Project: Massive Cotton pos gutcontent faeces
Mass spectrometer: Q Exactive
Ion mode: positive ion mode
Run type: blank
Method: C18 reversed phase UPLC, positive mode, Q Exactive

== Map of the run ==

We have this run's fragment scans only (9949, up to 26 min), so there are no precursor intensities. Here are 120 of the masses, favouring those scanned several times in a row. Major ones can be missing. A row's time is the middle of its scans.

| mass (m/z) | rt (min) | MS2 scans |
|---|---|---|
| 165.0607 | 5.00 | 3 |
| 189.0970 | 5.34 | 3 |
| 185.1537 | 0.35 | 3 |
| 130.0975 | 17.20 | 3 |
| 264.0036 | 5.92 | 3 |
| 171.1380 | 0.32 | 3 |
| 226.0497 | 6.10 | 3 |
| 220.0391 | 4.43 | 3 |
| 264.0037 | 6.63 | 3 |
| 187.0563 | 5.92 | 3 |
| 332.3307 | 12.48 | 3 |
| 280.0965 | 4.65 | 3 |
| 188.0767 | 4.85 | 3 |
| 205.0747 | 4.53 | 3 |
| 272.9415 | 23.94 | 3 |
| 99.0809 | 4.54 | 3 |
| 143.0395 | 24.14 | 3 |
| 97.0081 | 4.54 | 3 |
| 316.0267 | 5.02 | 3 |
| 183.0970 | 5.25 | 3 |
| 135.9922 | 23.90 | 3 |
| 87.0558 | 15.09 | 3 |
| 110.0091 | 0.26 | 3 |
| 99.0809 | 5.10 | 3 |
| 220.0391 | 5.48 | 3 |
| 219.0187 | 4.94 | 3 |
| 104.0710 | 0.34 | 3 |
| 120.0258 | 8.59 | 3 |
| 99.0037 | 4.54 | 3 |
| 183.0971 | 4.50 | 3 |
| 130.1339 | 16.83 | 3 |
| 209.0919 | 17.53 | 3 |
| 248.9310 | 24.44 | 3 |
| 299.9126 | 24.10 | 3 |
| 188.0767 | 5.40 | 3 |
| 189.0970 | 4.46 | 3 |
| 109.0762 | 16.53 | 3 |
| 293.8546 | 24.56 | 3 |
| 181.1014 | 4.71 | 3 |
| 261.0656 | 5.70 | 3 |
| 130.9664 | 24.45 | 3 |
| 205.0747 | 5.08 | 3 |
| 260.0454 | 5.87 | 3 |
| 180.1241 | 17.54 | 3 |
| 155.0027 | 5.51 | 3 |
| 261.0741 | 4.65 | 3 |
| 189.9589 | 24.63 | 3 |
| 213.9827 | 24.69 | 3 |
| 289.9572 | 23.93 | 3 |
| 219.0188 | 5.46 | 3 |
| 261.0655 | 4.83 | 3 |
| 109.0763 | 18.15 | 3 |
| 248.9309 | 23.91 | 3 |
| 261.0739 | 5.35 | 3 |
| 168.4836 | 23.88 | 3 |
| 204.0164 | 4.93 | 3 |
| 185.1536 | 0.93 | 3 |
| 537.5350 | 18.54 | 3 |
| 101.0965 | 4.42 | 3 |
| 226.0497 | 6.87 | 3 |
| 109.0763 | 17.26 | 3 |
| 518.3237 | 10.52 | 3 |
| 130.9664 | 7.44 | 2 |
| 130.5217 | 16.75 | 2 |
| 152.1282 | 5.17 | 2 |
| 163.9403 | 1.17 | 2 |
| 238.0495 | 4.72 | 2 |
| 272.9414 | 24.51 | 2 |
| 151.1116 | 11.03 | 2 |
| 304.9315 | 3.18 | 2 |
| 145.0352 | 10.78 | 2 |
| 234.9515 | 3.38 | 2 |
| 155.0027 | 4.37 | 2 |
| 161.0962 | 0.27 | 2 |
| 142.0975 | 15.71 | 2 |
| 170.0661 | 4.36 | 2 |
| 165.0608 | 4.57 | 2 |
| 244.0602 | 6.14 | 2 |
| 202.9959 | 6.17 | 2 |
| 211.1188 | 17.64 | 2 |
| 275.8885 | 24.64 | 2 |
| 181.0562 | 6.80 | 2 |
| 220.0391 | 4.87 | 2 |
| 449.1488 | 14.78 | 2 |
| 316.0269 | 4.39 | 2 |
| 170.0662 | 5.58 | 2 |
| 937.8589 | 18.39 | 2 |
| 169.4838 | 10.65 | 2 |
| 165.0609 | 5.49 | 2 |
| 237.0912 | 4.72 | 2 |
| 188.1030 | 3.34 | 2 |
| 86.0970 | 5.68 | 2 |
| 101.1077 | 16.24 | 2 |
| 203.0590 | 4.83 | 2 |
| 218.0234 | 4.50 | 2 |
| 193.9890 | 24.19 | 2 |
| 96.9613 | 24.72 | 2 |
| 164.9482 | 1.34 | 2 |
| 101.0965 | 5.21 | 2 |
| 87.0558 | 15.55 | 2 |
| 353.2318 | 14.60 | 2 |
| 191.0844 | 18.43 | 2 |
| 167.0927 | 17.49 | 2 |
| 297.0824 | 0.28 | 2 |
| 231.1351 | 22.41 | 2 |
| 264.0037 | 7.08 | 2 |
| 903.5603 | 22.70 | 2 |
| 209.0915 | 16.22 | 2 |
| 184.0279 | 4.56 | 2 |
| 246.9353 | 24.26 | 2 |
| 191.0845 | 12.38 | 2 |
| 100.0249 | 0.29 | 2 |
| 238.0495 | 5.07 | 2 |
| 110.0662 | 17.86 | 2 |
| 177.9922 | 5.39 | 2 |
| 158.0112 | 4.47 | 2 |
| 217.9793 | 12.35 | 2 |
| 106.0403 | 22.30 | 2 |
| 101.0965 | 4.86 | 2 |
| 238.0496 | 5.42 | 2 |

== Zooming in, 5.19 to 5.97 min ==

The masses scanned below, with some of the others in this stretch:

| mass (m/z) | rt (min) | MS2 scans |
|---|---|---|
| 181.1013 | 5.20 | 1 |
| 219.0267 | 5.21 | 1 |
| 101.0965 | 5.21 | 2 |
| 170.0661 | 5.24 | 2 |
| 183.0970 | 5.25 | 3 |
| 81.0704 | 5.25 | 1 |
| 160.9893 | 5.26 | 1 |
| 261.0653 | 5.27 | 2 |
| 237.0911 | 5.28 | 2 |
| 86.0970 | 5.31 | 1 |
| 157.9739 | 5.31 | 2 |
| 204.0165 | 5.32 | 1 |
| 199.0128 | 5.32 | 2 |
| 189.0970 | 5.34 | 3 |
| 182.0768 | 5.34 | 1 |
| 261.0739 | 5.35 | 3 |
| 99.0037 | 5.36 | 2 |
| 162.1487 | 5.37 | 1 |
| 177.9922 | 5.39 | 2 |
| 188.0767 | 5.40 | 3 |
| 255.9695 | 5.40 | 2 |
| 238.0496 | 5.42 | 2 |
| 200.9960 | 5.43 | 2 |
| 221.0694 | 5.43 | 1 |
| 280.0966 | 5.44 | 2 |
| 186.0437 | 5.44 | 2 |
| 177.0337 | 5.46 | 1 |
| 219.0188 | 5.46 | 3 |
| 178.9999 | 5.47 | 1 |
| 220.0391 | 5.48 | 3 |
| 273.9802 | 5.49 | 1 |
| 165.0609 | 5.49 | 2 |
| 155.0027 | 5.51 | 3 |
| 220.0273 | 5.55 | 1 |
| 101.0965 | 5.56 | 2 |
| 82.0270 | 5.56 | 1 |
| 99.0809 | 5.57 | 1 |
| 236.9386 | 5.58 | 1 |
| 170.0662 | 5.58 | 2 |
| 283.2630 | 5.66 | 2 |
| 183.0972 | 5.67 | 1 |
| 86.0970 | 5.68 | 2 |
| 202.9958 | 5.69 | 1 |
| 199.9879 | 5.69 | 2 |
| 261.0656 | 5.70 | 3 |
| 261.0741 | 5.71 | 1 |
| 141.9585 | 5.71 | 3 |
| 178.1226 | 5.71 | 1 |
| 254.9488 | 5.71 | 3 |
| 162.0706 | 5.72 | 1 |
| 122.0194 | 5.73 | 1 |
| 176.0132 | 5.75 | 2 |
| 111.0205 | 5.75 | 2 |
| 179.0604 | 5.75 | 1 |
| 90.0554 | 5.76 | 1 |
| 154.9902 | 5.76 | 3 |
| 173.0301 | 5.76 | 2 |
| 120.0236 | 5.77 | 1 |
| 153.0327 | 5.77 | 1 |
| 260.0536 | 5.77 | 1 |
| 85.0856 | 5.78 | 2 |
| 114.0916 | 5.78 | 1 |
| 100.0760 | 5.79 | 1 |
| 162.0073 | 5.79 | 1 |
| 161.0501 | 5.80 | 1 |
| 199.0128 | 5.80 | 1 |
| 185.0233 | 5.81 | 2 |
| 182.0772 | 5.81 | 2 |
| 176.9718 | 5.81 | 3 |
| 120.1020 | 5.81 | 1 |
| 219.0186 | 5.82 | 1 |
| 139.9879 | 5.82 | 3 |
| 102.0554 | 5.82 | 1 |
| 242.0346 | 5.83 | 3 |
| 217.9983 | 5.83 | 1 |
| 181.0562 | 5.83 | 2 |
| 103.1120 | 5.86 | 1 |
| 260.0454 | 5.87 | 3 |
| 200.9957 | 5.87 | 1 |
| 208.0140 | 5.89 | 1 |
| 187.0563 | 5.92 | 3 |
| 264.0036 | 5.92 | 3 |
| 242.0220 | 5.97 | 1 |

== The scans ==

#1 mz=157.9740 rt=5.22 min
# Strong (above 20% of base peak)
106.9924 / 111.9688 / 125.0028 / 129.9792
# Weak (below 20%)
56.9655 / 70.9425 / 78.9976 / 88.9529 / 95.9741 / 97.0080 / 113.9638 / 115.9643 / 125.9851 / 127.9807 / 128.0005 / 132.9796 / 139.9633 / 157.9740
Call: Reads as inorganic or metal-containing ion.

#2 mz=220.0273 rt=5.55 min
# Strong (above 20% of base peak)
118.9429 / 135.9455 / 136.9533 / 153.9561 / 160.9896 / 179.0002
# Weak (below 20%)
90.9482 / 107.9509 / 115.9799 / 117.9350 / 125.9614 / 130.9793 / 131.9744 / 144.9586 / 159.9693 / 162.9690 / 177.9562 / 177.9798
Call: Reads as inorganic or metal-containing ion.

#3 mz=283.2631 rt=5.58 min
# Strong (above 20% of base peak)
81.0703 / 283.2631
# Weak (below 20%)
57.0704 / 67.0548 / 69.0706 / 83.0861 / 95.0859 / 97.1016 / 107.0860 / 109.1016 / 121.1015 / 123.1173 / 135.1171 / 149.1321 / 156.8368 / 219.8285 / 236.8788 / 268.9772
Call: Likely formula C18H34O2 ([M+H]+, ion C18H35O2+).
Fragment ions: 283.2631 = C18H35O2+ (precursor); 149.1321 = C11H17+; 135.1171 = C10H15+; 123.1173 = C9H15+; 121.1015 = C9H13+; 109.1016 = C8H13+; 107.0860 = C8H11+; 97.1016 = C7H13+; 95.0859 = C7H11+; 83.0861 = C6H11+; 81.0703 = C6H9+; 69.0706 = C5H9+; 67.0548 = C5H7+; 57.0704 = C4H9+

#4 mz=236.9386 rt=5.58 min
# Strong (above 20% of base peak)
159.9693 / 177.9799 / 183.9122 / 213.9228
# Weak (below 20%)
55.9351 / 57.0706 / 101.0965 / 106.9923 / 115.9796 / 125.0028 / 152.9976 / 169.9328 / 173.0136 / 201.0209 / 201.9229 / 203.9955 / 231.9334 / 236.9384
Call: Reads as inorganic or metal-containing ion.

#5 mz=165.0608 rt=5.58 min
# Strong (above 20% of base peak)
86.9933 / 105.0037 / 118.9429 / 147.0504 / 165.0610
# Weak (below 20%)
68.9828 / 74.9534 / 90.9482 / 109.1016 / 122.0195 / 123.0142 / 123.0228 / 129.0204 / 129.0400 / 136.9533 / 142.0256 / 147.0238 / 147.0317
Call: Losses from the precursor: H2O to 147.0504, C3H6 to 123.0142.

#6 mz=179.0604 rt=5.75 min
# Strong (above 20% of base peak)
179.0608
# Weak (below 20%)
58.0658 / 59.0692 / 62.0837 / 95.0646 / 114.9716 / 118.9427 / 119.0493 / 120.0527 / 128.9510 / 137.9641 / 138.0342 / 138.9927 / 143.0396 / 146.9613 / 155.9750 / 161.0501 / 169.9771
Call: Losses from the precursor: H2O to 161.0501, 2 H2O to 143.0396. Small ions: 58.0658 C3H8N+.

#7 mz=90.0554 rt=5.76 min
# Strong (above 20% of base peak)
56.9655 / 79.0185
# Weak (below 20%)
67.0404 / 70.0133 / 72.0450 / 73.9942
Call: Best ion formula, uncertain: C3H8NO2+. Much of the strong signal is not assigned to this ion.

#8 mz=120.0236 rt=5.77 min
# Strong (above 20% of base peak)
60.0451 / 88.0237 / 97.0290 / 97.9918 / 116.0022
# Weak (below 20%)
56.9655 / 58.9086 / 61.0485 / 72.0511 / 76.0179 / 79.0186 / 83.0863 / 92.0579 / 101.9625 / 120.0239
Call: Small ions: 60.0451 C2H6NO+.

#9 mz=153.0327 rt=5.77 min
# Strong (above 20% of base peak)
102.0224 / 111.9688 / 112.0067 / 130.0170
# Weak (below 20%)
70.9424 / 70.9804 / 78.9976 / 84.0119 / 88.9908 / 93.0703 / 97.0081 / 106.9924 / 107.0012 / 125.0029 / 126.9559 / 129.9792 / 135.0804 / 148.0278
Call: Likely magnesium adduct ion: MgC5H9N2S+.

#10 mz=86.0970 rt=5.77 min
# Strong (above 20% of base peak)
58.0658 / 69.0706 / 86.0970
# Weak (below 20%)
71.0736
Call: Likely formula C5H11N ([M+H]+, ion C5H12N+).
Ranked candidates for C5H11N [M+H]+: 2-ethyl-3-methylaziridine, CCC1NC1C, p=0.18; 2-ethyl-2-methylaziridine, CCC1(C)CN1, p=0.13; Piperidine, C1CCNCC1, p=0.12; 3-methylbut-3-en-2-amine, C=C(C)C(C)N, p=0.09; 3-methylbut-1-en-1-amine, CC(C)C=CN, p=0.08; something else, p=0.40
Fragment ions: 86.0970 = C5H12N+ (precursor); 69.0706 = C5H9+ (NH3 lost); 58.0658 = C3H8N+ (C2H4 lost)

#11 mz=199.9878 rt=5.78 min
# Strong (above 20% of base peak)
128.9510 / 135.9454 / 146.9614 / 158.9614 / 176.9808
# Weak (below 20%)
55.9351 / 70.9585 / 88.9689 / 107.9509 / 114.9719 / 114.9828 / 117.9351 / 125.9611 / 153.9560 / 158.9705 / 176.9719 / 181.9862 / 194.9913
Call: Reads as inorganic or metal-containing ion.

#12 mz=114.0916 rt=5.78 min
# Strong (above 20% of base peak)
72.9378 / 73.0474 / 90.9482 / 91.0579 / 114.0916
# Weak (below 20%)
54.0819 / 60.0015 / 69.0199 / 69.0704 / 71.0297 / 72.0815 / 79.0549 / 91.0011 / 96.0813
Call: The ion is C6H12NO+. This scan alone may not settle the call. Much of the strong signal is not assigned to this ion.

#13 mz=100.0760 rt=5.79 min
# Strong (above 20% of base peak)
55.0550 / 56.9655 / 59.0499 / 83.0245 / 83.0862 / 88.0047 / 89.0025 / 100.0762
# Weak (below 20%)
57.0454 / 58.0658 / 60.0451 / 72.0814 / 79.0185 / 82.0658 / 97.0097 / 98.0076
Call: Best ion formula, uncertain: C5H10NO+. Possibly formed in the source.

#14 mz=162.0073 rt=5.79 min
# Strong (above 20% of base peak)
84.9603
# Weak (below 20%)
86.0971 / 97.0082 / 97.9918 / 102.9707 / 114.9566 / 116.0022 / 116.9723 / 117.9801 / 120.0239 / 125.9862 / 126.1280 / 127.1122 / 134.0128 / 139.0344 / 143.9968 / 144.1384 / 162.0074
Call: Reads as inorganic or metal-containing ion.

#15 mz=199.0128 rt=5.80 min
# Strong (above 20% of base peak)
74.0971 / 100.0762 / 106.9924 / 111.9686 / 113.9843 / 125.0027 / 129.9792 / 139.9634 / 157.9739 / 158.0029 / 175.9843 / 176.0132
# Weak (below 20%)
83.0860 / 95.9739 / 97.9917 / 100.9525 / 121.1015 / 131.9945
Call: Likely calcium adduct ion: CaC4H10NO4Na+.

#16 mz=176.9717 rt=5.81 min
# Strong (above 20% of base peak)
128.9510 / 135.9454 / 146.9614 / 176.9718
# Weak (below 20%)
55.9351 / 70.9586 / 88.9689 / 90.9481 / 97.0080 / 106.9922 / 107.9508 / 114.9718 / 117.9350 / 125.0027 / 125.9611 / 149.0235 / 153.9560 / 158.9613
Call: Reads as inorganic or metal-containing ion.

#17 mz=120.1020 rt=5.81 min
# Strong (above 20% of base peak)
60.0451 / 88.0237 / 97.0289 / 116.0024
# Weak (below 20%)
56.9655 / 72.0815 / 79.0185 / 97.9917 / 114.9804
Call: Best ion formula, uncertain: C5H14NO2+. Much of the strong signal is not assigned to this ion.

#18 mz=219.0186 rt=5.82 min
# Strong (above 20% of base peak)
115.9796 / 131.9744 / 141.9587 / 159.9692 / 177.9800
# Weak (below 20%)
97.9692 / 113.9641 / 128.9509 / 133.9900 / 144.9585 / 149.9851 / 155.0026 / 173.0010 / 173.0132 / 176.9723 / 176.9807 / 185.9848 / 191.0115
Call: Reads as inorganic or metal-containing ion.

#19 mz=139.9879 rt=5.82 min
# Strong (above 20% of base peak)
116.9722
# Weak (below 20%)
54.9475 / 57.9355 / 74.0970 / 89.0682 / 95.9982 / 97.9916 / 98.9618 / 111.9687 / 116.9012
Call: Reads as inorganic or metal-containing ion.

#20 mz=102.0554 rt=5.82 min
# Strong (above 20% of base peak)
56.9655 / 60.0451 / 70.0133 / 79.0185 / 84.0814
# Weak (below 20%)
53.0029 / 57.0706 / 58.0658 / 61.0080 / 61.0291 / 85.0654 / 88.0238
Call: Best ion formula, uncertain: C4H8NO2+. Much of the strong signal is not assigned to this ion.

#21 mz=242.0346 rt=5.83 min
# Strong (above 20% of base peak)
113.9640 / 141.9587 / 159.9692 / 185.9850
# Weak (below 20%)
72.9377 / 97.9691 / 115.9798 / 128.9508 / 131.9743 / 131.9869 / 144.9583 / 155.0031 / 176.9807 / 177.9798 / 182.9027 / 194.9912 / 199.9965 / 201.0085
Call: Reads as inorganic or metal-containing ion.

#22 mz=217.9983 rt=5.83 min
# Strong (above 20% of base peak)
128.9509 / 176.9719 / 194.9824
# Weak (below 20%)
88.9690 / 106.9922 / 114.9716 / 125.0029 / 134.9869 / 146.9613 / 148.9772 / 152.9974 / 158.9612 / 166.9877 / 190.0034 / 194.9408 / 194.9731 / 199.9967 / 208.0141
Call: Reads as inorganic or metal-containing ion.

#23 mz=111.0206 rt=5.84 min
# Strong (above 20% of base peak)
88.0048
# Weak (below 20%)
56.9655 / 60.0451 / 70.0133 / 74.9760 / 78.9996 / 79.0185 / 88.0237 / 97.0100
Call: No annotation.

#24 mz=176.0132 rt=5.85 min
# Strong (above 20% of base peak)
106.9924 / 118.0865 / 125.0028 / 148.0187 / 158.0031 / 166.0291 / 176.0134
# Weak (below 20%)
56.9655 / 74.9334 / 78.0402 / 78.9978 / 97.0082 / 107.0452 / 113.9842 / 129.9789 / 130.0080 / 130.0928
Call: Losses from the precursor: H2O to 158.0031, CO to 148.0187.

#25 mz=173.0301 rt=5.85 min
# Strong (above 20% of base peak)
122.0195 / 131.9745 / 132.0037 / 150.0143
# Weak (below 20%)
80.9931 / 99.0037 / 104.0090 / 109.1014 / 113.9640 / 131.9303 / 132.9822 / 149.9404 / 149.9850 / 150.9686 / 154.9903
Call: Reads as inorganic or metal-containing ion. This scan alone may not settle the call.

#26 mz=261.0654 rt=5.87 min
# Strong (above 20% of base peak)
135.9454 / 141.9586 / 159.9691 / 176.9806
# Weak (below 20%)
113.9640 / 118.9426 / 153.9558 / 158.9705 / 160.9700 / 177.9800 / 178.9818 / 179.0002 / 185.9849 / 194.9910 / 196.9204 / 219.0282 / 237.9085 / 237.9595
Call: Likely iron adduct ion: FeC10H18N2ONa+.

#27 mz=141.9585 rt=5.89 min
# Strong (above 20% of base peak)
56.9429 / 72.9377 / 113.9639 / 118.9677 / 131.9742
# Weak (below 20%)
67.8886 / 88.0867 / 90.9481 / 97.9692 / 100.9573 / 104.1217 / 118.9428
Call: Reads as inorganic or metal-containing ion.

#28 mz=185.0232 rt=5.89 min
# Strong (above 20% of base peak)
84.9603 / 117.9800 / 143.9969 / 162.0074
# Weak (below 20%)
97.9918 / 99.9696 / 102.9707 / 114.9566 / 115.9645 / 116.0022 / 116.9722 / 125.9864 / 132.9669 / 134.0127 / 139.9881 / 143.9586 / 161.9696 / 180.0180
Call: Reads as inorganic or metal-containing ion.

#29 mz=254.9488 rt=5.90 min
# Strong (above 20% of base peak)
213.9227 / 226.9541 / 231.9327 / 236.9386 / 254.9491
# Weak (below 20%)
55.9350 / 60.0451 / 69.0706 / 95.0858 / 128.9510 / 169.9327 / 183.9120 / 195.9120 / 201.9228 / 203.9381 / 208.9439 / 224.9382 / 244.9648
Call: Reads as inorganic or metal-containing ion.

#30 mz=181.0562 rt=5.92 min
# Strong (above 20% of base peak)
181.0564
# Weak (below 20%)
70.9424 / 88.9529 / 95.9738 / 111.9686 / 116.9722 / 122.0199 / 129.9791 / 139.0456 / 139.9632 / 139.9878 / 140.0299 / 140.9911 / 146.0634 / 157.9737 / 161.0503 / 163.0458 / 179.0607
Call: Losses from the precursor: H2O to 163.0458, HF to 161.0503.

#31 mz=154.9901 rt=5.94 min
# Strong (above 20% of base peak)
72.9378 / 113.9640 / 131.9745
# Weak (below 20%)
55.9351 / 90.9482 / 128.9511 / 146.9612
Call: Reads as inorganic or metal-containing ion.

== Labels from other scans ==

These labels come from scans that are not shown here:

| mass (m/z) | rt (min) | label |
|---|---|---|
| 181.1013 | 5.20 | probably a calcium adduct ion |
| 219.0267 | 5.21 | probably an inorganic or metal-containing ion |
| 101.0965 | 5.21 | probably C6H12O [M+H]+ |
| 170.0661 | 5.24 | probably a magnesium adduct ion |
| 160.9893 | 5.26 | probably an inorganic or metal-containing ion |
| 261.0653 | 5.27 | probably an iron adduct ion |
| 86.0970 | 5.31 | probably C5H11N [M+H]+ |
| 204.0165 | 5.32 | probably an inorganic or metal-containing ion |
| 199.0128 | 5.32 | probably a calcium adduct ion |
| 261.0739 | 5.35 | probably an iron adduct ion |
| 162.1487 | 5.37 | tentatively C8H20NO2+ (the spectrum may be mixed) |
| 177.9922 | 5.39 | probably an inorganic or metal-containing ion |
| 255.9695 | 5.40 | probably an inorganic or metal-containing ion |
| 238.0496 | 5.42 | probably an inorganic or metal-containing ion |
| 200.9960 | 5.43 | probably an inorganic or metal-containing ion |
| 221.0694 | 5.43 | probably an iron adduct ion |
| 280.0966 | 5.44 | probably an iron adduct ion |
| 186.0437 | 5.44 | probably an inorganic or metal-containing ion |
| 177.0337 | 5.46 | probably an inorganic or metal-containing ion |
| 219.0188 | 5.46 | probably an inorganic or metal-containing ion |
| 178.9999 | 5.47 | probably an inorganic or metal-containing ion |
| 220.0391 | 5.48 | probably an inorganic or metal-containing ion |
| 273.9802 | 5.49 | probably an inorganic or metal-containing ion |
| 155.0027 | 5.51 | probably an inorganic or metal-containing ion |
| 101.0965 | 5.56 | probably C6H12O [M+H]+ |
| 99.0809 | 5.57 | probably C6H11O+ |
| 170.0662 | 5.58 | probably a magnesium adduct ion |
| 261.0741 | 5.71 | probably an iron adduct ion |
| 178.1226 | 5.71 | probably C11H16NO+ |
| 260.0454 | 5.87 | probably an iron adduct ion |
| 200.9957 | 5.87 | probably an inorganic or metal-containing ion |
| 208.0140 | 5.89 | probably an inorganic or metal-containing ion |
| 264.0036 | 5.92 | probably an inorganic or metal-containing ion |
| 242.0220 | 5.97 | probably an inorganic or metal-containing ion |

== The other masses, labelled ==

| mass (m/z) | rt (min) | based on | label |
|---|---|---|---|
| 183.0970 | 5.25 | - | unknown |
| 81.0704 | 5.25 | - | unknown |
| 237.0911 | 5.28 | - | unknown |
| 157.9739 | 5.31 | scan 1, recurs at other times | probably an inorganic or metal-containing ion (perhaps background, or a peak's tail) |
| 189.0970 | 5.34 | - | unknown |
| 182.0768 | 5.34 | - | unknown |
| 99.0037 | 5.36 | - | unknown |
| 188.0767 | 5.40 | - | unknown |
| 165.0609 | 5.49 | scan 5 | unknown |
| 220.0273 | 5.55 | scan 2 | probably an inorganic or metal-containing ion |
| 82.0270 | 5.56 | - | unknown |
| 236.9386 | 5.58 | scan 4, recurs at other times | probably an inorganic or metal-containing ion (perhaps background, or a peak's tail) |
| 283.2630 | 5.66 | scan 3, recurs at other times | probably C18H34O2 [M+H]+ (perhaps background, or a peak's tail) |
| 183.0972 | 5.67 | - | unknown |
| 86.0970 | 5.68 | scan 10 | probably C5H11N [M+H]+ |
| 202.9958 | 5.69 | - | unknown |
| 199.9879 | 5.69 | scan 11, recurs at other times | probably an inorganic or metal-containing ion (perhaps background, or a peak's tail) |
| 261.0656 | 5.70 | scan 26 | probably an iron adduct ion |
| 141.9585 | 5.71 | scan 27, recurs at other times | probably an inorganic or metal-containing ion (perhaps background, or a peak's tail) |
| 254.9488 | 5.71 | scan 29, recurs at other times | probably an inorganic or metal-containing ion (perhaps background, or a peak's tail) |
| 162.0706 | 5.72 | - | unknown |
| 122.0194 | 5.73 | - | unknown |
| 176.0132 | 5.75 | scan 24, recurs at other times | unknown (perhaps background, or a peak's tail) |
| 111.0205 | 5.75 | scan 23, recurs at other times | unknown (perhaps background, or a peak's tail) |
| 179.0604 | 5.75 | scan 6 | unknown |
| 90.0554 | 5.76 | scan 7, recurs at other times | tentatively C3H8NO2+ (the spectrum may be mixed) (perhaps background, or a peak's tail) |
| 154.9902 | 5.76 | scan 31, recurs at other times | probably an inorganic or metal-containing ion (perhaps background, or a peak's tail) |
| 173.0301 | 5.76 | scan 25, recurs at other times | probably an inorganic or metal-containing ion (perhaps background, or a peak's tail) |
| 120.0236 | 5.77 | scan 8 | unknown |
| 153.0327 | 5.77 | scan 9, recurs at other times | probably a magnesium adduct ion (perhaps background, or a peak's tail) |
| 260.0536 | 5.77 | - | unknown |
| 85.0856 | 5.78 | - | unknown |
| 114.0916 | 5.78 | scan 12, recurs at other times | probably C6H12NO+ (the spectrum may be mixed) (perhaps background, or a peak's tail) |
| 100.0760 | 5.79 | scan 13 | tentatively C5H10NO+ |
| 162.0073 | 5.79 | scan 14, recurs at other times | probably an inorganic or metal-containing ion (perhaps background, or a peak's tail) |
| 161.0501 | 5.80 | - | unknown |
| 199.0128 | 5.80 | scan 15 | probably a calcium adduct ion |
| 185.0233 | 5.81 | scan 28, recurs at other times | probably an inorganic or metal-containing ion (perhaps background, or a peak's tail) |
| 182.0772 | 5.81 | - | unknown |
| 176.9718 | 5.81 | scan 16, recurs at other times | probably an inorganic or metal-containing ion (perhaps background, or a peak's tail) |
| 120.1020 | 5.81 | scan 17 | tentatively C5H14NO2+ (the spectrum may be mixed) |
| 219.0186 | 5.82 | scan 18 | probably an inorganic or metal-containing ion |
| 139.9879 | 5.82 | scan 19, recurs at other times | probably an inorganic or metal-containing ion (perhaps background, or a peak's tail) |
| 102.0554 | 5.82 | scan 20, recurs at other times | tentatively C4H8NO2+ (the spectrum may be mixed) (perhaps background, or a peak's tail) |
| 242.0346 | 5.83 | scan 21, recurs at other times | probably an inorganic or metal-containing ion (perhaps background, or a peak's tail) |
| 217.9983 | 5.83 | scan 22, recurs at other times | probably an inorganic or metal-containing ion (perhaps background, or a peak's tail) |
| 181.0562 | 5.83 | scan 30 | unknown |
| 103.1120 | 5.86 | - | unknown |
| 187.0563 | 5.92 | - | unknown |